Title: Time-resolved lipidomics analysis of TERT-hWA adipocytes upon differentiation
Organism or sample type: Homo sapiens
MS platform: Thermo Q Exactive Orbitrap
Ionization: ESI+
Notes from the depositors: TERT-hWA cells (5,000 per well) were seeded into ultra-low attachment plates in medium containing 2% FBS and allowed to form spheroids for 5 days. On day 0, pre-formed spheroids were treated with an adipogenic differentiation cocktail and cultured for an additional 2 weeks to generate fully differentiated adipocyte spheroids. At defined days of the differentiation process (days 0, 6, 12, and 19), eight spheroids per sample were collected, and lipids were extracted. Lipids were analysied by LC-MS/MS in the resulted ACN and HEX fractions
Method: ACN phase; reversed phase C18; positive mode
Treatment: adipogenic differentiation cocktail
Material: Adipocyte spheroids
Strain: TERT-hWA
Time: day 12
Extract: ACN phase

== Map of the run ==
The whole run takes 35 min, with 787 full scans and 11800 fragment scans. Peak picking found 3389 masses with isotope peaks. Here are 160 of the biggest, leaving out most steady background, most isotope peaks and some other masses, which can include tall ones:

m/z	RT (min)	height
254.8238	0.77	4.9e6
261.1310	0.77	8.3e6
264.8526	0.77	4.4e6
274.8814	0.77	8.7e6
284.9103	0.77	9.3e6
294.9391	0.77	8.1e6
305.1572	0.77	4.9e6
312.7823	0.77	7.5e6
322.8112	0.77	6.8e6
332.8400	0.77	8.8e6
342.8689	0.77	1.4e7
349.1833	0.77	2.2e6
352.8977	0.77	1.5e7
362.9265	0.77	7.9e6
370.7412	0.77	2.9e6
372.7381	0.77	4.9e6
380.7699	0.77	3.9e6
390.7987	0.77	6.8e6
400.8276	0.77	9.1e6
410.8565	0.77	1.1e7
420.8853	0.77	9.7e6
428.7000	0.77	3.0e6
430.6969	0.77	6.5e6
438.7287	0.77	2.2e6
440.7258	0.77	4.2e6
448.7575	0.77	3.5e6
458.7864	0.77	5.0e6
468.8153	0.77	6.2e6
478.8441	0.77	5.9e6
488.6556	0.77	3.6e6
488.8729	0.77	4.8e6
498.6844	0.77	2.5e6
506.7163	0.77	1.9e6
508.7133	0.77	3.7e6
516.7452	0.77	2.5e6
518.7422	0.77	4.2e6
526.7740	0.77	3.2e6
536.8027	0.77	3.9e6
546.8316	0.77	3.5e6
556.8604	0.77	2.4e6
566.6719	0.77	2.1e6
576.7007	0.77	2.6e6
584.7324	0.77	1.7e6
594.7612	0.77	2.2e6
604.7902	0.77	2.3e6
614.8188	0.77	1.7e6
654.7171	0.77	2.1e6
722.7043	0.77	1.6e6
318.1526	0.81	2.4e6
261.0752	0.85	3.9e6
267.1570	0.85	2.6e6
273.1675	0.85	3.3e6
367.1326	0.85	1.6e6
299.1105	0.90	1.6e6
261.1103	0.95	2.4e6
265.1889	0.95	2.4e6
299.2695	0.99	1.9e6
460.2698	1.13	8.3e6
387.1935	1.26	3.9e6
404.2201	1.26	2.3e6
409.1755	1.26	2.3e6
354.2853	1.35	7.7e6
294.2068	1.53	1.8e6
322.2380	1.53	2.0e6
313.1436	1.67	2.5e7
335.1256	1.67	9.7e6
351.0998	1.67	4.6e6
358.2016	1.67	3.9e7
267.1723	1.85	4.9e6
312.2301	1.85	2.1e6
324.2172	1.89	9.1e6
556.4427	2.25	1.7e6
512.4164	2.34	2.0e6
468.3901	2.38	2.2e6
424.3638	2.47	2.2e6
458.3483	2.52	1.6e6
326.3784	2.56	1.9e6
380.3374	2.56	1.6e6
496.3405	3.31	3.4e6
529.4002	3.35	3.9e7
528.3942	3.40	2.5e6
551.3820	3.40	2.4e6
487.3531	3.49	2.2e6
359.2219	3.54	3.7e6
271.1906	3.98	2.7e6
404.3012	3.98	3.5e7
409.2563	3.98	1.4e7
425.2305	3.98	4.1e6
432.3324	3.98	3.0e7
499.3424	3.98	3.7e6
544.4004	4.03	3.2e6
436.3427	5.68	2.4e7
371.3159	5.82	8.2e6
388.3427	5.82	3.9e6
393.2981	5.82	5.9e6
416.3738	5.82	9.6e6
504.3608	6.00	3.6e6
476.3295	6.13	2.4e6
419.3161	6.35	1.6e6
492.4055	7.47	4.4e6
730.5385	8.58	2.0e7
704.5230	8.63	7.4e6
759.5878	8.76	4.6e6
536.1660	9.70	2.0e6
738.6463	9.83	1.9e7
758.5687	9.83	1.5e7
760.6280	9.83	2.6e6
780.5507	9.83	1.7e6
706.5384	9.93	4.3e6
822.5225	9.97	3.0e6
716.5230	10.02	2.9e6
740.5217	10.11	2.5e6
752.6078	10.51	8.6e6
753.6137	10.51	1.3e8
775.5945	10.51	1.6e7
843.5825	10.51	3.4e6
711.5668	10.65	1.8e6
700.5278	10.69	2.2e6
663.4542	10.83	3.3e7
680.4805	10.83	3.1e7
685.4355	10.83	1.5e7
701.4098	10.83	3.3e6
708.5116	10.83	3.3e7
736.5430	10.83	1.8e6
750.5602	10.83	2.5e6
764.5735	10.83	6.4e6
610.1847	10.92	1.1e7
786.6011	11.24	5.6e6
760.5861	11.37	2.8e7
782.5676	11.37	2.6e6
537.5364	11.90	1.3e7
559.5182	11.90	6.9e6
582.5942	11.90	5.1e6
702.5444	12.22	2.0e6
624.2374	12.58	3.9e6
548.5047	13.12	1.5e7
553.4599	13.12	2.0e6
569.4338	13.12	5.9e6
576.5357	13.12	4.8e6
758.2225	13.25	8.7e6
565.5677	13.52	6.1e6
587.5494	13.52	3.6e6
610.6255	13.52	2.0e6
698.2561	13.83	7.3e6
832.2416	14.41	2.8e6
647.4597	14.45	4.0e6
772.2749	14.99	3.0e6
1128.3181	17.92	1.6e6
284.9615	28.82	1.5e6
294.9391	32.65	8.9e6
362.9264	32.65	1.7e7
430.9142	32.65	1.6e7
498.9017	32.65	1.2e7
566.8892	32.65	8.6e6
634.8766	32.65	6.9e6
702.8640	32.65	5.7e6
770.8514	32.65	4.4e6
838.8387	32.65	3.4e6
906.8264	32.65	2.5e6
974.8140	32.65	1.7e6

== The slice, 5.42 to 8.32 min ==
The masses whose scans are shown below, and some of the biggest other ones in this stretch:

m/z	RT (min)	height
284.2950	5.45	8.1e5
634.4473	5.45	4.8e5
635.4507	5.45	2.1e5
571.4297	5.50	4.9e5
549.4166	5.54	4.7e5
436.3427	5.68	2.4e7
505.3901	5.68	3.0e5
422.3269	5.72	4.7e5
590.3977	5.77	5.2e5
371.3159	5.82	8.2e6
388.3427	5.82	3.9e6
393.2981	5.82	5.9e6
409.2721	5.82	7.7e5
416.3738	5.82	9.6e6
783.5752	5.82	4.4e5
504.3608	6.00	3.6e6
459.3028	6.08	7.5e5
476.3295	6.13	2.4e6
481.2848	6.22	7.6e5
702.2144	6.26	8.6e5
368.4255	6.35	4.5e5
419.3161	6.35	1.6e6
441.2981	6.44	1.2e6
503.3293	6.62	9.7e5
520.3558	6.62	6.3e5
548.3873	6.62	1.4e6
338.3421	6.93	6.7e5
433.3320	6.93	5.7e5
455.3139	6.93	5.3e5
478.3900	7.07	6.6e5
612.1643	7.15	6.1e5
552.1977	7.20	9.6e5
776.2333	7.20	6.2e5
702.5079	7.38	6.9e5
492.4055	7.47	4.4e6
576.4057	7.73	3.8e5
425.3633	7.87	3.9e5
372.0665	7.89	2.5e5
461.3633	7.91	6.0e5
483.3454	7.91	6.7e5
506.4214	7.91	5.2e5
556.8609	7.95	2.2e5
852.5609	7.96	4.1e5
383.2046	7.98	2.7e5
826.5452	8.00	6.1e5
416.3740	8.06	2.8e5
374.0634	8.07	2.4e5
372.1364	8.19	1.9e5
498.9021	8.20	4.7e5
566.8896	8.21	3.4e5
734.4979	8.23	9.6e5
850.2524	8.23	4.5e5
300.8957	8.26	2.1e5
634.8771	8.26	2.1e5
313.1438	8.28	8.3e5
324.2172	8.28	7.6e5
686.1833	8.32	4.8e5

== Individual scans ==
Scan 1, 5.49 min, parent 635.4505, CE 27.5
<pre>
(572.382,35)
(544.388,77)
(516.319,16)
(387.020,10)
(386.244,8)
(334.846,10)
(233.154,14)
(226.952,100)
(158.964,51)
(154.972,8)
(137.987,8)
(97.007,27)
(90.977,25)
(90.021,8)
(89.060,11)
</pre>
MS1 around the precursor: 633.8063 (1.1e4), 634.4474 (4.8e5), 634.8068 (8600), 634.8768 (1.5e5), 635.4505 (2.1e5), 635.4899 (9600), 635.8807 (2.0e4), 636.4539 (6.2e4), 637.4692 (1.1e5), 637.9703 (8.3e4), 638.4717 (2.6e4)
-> Losses from the precursor: C3H9NO2 to 544.388. Low-mass fragments fit 89.060 C4H9O2+.

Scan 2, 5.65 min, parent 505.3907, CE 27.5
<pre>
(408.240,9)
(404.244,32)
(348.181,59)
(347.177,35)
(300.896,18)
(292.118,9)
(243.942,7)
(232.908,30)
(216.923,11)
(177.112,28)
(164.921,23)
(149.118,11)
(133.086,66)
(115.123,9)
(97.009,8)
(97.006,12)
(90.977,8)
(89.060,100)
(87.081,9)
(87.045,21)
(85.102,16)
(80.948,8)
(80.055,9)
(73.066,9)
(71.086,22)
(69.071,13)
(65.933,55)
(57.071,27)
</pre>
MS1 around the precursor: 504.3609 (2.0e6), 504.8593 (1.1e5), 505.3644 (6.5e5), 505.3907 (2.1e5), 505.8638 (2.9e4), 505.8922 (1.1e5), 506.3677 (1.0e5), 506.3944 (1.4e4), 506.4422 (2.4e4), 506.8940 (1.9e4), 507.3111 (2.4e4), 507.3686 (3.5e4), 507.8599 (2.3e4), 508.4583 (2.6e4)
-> Reads as multiply charged ion. Another ion of the same compound would help confirm this. (p = 0.90) The spectrum may be mixed.

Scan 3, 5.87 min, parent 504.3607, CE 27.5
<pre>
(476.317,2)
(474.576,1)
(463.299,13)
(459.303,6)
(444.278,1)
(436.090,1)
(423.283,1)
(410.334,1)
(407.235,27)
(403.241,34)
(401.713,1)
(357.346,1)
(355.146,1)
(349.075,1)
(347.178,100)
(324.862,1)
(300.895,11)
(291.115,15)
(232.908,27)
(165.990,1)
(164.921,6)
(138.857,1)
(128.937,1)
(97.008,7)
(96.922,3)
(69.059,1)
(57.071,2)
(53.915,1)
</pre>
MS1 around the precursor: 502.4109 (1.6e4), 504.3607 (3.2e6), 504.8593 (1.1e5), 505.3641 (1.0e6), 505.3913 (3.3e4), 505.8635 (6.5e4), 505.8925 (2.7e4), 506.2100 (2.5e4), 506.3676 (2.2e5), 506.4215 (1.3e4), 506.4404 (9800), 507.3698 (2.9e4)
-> Ranked ion formulas (unconfirmed): C30H51NO3P+ 0.33.

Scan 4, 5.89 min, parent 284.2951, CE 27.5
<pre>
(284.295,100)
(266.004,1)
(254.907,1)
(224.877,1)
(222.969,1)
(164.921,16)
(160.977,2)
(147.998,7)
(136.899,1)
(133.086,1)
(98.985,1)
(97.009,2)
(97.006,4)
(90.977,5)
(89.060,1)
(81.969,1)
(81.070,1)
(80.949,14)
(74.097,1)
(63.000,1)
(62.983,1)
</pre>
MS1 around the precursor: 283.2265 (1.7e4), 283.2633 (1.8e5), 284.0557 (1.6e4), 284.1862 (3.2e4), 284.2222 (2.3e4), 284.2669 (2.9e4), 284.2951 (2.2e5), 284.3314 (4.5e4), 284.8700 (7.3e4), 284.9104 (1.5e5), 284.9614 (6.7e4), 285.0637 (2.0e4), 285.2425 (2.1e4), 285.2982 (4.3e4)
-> Low-mass fragments fit 81.070 C6H9+.

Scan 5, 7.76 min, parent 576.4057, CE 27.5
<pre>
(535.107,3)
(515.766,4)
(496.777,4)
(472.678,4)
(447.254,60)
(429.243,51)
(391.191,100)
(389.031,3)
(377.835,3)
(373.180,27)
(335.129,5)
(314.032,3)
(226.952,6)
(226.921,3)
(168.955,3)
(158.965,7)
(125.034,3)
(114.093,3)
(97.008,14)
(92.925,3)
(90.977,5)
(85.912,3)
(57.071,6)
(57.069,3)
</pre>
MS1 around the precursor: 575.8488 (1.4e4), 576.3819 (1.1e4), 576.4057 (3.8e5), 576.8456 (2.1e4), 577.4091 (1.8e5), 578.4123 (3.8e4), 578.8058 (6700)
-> Ranked ion formulas (unconfirmed): C37H54NO4+ 0.32.

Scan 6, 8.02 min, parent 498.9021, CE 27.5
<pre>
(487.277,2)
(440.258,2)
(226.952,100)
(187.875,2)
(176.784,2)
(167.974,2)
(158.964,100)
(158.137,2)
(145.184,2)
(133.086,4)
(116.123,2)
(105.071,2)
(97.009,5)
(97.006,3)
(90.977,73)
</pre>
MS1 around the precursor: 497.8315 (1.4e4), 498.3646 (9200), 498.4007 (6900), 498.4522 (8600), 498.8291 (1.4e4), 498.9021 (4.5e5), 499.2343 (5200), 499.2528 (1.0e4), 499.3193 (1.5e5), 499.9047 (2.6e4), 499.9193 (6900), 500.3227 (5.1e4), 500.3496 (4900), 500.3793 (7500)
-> Reads as salt cluster ion. (p = 0.96)

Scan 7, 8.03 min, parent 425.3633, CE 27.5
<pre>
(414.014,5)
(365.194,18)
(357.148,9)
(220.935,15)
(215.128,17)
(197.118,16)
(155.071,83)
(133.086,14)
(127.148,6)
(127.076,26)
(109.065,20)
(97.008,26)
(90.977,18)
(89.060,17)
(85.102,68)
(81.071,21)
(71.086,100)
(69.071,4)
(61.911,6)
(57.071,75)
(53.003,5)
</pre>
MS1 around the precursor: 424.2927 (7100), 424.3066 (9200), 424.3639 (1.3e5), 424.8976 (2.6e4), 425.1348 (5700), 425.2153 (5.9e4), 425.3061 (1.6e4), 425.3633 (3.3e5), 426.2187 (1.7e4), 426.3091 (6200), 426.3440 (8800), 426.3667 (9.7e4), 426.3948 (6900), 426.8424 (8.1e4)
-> Likely DINCH, CC(C)CCCCCCOC(=O)C1CCCCC1C(=O)OCCCCCCC(C)C (C26H48O4, [M+H]+). (p = 0.81). Likely class: Fatty Acyls.
Candidates for C26H48O4 [M+H]+, with the chance of each: 0.81 DINCH, CC(C)CCCCCCOC(=O)C1CCCCC1C(=O)OCCCCCCC(C)C | 0.19 something else
Peaks: m/z 53.003 C3HO+ | m/z 57.071 C4H9+ | m/z 69.071 C5H9+ | m/z 71.086 C5H11+ | m/z 81.071 C6H9+ | m/z 85.102 C6H13+ | m/z 109.065 C7H9O+ | m/z 127.076 C7H11O2+ | m/z 127.148 C9H19+ | m/z 155.071 C8H11O3+ | m/z 197.118 C11H17O3+ | m/z 215.128 C11H19O4+

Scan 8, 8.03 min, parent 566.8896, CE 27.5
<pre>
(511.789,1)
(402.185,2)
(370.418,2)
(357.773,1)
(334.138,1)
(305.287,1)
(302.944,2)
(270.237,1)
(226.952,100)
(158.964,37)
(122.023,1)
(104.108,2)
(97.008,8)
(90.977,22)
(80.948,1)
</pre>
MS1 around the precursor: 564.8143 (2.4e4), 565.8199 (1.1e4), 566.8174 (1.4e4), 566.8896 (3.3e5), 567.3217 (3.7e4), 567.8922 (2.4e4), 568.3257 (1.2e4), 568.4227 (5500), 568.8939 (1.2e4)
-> Reads as salt cluster ion. (p = 0.80)

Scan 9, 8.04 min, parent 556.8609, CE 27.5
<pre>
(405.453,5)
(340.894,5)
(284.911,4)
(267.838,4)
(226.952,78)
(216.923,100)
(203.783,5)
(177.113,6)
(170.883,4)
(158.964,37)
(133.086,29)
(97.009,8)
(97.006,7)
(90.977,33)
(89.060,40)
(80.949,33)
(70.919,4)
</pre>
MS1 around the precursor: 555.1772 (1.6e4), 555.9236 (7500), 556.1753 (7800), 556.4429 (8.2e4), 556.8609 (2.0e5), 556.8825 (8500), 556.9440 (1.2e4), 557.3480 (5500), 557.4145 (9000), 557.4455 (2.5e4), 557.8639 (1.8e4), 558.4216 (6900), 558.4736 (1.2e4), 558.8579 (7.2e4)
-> Reads as inorganic or metal-containing ion. (p = 0.80)

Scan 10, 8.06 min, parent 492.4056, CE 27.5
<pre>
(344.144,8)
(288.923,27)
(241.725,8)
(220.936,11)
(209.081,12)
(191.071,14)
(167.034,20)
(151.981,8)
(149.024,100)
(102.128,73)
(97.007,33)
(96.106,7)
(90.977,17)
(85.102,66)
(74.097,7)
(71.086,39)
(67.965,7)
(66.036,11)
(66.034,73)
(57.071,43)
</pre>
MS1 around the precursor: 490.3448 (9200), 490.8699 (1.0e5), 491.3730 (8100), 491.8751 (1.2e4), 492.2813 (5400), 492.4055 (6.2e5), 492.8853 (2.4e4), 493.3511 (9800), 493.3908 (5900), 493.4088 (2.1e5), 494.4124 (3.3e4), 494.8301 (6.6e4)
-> Tentative composition C30H54NO4+. (p = 0.72). Likely class: Benzene and substituted derivatives.
Peaks: m/z 57.071 C4H9+ | m/z 71.086 C5H11+ | m/z 85.102 C6H13+ | m/z 149.024 C8H5O3+ | m/z 167.034 C8H7O4+ | m/z 191.071 C11H11O3+ | m/z 209.081 C11H13O4+

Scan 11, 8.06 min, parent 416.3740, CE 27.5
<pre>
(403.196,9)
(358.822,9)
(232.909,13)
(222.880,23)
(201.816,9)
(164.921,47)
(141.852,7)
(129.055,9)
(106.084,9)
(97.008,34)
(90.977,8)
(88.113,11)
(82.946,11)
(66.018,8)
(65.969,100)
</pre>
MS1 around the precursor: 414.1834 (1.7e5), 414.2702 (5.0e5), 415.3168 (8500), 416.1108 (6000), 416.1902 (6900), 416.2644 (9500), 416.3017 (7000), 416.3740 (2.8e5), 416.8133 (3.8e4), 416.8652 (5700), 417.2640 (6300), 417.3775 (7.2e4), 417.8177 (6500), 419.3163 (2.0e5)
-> Tentative composition C24H50NO4+. A better scan would help confirm this. Much of the strong signal is not assigned to this ion.

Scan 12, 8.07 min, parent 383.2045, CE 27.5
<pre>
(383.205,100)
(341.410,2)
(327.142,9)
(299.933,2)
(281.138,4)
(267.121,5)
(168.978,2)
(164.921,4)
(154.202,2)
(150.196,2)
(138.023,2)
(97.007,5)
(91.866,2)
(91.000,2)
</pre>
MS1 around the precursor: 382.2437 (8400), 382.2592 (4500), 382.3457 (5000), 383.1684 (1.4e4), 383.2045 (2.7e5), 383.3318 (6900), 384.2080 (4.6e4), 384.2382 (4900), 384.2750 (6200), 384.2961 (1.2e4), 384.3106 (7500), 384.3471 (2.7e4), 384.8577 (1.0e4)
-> Ion formula C18H32NaO7+; adduct and structure open. A better scan would help confirm this.

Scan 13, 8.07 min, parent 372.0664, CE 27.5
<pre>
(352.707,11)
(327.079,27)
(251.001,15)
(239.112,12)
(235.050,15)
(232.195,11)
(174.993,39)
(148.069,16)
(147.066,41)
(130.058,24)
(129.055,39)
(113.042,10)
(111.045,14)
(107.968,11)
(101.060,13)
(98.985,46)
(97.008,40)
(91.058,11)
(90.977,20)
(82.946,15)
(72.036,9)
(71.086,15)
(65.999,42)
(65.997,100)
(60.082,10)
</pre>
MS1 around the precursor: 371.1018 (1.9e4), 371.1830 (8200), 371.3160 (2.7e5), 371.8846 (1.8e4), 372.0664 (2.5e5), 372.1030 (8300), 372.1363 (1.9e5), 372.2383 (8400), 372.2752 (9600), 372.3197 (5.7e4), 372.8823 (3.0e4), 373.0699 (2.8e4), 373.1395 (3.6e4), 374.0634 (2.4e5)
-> Low-mass fragments fit 147.066 C6H11O4+, 129.055 C6H9O3+, 101.060 C5H9O2+. The spectrum may be mixed.

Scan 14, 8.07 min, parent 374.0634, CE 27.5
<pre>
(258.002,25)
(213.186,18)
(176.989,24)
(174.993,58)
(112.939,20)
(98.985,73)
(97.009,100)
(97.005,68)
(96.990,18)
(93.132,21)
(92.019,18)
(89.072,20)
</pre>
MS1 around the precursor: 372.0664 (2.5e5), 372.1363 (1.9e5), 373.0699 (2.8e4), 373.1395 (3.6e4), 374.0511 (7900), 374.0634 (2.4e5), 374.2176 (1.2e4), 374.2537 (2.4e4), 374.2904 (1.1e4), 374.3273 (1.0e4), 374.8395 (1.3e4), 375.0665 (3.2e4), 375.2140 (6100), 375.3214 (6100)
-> Reads as inorganic or metal-containing ion. A better scan would help confirm this. (p = 0.78)

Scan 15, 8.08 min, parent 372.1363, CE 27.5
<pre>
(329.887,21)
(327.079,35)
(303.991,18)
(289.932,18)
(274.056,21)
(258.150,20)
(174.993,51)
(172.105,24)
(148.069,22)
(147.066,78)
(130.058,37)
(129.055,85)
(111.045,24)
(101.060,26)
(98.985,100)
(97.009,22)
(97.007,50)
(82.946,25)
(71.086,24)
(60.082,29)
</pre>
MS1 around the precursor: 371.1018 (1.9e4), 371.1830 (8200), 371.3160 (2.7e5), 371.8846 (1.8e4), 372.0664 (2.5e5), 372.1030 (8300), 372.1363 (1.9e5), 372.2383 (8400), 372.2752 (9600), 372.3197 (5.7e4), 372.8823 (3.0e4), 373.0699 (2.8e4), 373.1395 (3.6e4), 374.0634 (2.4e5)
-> Losses from the precursor: C2H7N to 327.079. Low-mass fragments fit 147.066 C6H11O4+, 129.055 C6H9O3+, 111.045 C6H7O2+, 101.060 C5H9O2+. Ranked ion formulas (unconfirmed): C20H23NO4P+ 0.39. The spectrum may be mixed.

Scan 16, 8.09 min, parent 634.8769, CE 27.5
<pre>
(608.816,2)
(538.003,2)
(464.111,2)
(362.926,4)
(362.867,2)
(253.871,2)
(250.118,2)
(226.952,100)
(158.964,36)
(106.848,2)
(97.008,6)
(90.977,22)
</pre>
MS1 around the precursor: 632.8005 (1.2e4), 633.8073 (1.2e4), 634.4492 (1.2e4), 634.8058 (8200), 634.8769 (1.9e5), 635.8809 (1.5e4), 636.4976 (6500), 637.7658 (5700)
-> Reads as salt cluster ion. (p = 0.80)

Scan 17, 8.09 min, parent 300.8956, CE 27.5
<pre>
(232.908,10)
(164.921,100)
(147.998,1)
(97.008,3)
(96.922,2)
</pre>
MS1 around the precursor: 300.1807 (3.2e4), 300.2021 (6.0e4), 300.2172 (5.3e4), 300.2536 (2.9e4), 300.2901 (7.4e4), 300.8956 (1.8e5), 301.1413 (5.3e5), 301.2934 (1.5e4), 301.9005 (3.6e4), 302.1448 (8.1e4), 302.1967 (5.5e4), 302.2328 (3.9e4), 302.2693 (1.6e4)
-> Reads as inorganic or metal-containing ion. (p = 0.80) The spectrum may be mixed.

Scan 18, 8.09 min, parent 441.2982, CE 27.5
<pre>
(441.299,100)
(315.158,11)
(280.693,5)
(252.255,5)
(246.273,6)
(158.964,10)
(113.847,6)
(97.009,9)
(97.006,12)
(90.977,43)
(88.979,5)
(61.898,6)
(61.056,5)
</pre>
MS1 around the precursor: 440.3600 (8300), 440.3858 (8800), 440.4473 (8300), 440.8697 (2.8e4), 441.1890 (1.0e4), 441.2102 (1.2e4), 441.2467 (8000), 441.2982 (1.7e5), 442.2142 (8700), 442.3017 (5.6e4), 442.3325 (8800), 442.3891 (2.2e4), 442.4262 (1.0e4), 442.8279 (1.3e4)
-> Ion formula C26H42NaO4+; adduct and structure open.

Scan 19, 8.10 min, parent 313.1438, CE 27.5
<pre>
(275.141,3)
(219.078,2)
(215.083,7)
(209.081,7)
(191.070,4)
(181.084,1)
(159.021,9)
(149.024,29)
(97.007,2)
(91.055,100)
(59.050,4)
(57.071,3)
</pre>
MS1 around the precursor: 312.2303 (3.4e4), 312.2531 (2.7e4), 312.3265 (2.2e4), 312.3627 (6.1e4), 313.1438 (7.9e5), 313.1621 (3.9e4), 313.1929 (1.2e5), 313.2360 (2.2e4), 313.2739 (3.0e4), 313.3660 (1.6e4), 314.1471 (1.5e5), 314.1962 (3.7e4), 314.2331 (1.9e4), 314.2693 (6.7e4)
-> Likely Benzyl butyl phthalate, CCCCOC(=O)c1ccccc1C(=O)OCc1ccccc1 or a close isomer (C19H20O4, [M+H]+). (p = 0.83). Likely class: Benzene and substituted derivatives.
Peaks: m/z 91.055 C7H7+ | m/z 149.024 C8H5O3+ | m/z 191.070 C11H11O3+ | m/z 209.081 C11H13O4+

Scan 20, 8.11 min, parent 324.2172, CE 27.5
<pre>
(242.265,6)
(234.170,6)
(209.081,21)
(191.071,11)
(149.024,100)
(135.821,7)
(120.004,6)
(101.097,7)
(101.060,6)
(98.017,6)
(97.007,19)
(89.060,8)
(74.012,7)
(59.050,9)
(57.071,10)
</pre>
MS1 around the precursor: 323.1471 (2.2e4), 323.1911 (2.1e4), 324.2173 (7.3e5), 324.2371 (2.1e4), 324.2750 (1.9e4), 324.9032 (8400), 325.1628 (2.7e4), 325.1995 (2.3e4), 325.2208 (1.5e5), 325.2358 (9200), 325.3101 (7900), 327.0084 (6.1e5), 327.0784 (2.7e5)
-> Ion C18H30NO4+, likely [M+NH4]+ of C18H26O4; structure open. (p = 0.73). Likely class: Benzene and substituted derivatives.
Candidates for C18H26O4 [M+NH4]+, with the chance of each: 0.16 2-O-heptyl 1-O-propyl benzene-1,2-dicarboxylate, CCCCCCCOC(=O)c1ccccc1C(=O)OCCC | 0.06 CCCOC(=O)c1ccccc1C(=O)OC(C(C)C)C(C)C | 0.05 4-O-heptyl 1-O-propyl benzene-1,4-dicarboxylate, CCCCCCCOC(=O)c1ccc(C(=O)OCCC)cc1 | 0.03 3-O-heptyl 1-O-propyl benzene-1,3-dicarboxylate, CCCCCCCOC(=O)c1cccc(C(=O)OCCC)c1 | 0.70 something else
Peaks: m/z 57.071 C4H9+ | m/z 59.050 C3H7O+ | m/z 101.060 C5H9O2+ | m/z 101.097 C6H13O+ | m/z 149.024 C8H5O3+ | m/z 209.081 C11H13O4+ | m/z 234.170 C11H24NO4+ loss of C7H6

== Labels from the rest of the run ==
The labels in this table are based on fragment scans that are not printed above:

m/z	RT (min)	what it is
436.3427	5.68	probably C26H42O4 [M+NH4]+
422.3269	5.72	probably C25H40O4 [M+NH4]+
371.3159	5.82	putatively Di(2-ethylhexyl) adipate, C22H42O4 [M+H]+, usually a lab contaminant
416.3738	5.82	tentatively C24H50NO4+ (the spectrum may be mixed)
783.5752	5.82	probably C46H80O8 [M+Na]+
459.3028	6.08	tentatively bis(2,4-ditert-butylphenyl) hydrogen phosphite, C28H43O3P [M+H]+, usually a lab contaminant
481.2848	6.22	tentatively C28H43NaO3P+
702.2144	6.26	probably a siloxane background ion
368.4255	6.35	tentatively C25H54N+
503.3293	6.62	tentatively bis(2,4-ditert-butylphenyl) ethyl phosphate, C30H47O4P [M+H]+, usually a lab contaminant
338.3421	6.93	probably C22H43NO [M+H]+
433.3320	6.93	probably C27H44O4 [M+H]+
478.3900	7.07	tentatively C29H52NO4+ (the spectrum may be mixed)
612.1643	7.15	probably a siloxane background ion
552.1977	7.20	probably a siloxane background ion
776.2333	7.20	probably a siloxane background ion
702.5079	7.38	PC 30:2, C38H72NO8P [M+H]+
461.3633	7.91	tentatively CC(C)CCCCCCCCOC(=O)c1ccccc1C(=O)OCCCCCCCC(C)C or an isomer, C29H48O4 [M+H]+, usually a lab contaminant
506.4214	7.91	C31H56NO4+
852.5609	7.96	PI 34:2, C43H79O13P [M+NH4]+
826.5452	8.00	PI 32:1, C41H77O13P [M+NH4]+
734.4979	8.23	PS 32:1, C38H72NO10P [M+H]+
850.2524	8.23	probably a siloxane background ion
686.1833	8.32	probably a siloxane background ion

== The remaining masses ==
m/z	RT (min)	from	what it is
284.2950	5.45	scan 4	unassigned
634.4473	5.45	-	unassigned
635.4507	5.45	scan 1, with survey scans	probably an isotope peak of 634.4473
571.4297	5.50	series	likely an ethoxylated polymer, one of a series 44.026 Da apart in neutral mass
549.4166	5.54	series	likely an ethoxylated polymer, one of a series 44.026 Da apart in neutral mass
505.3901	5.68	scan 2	probably a multiply charged ion, in a PEG-type series, so probably a contaminant
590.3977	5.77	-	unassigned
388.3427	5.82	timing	probably [M+NH4]+ of the molecule that gives 371.3159 (putatively Di(2-ethylhexyl) adipate), usually a lab contaminant
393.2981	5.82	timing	probably [M+Na]+ of the molecule that gives 371.3159 (putatively Di(2-ethylhexyl) adipate), usually a lab contaminant
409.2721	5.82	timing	probably [M+K]+ of the molecule that gives 371.3159 (putatively Di(2-ethylhexyl) adipate), usually a lab contaminant
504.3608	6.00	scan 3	unassigned
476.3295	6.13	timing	probably [M+NH4]+ of the molecule that gives 459.3028 (C28H43O3P), usually a lab contaminant
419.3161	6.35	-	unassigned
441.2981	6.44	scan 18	probably C26H42NaO4+
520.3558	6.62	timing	probably [M+NH4]+ of the molecule that gives 503.3293 (tentatively bis(2,4-ditert-butylphenyl) ethyl phosphate), usually a lab contaminant
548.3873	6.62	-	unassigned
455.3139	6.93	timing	probably [M+Na]+ of the molecule that gives 433.3320 (C27H44O4)
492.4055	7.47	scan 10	tentatively C30H54NO4+
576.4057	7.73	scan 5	unassigned
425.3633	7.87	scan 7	likely DINCH, C26H48O4 [M+H]+, usually a lab contaminant
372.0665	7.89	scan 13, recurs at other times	unassigned (perhaps background, or a peak's tail)
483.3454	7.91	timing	probably [M+Na]+ of the molecule that gives 461.3633 (C29H48O4), usually a lab contaminant
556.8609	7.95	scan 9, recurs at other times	probably an inorganic or metal-containing ion (perhaps background, or a peak's tail)
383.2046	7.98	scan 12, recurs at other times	probably C18H32NaO7+ (perhaps background, or a peak's tail)
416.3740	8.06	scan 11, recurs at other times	tentatively C24H50NO4+ (the spectrum may be mixed) (perhaps background, or a peak's tail)
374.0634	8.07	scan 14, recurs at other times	probably an inorganic or metal-containing ion (perhaps background, or a peak's tail)
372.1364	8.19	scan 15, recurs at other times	unassigned (perhaps background, or a peak's tail)
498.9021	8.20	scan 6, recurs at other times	probably a salt cluster ion (perhaps background, or a peak's tail)
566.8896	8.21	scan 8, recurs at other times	probably a salt cluster ion (perhaps background, or a peak's tail)
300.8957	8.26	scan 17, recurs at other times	probably an inorganic or metal-containing ion (perhaps background, or a peak's tail)
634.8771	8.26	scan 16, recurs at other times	probably a salt cluster ion (perhaps background, or a peak's tail)
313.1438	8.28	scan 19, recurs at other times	likely Benzyl butyl phthalate or an isomer, C19H20O4 [M+H]+, usually a lab contaminant (perhaps background, or a peak's tail)
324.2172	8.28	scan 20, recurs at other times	probably C18H26O4 [M+NH4]+ (perhaps background, or a peak's tail)

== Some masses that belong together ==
- At 5.82 min, 4 masses probably come from one molecule, putatively Di(2-ethylhexyl) adipate (C22H42O4), usually a lab contaminant: 371.3159 [M+H]+, 393.2981 [M+Na]+, 388.3427 [M+NH4]+ and 409.2721 [M+K]+.
- At 6.08 min, 2 masses probably come from one molecule, tentatively bis(2,4-ditert-butylphenyl) hydrogen phosphite (C28H43O3P), usually a lab contaminant: 459.3028 [M+H]+ and 476.3295 [M+NH4]+.
- At 6.62 min, 2 masses probably come from one molecule, tentatively bis(2,4-ditert-butylphenyl) ethyl phosphate (C30H47O4P), usually a lab contaminant: 503.3293 [M+H]+ and 520.3558 [M+NH4]+.
- At 6.93 min, 2 masses probably come from one molecule, C27H44O4: 433.3320 [M+H]+ and 455.3139 [M+Na]+.
- At 7.91 min, 2 masses probably come from one molecule, tentatively CC(C)CCCCCCCCOC(=O)c1ccccc1C(=O)OCCCCCCCC(C)C or an isomer (C29H48O4), usually a lab contaminant: 461.3633 [M+H]+ and 483.3454 [M+Na]+.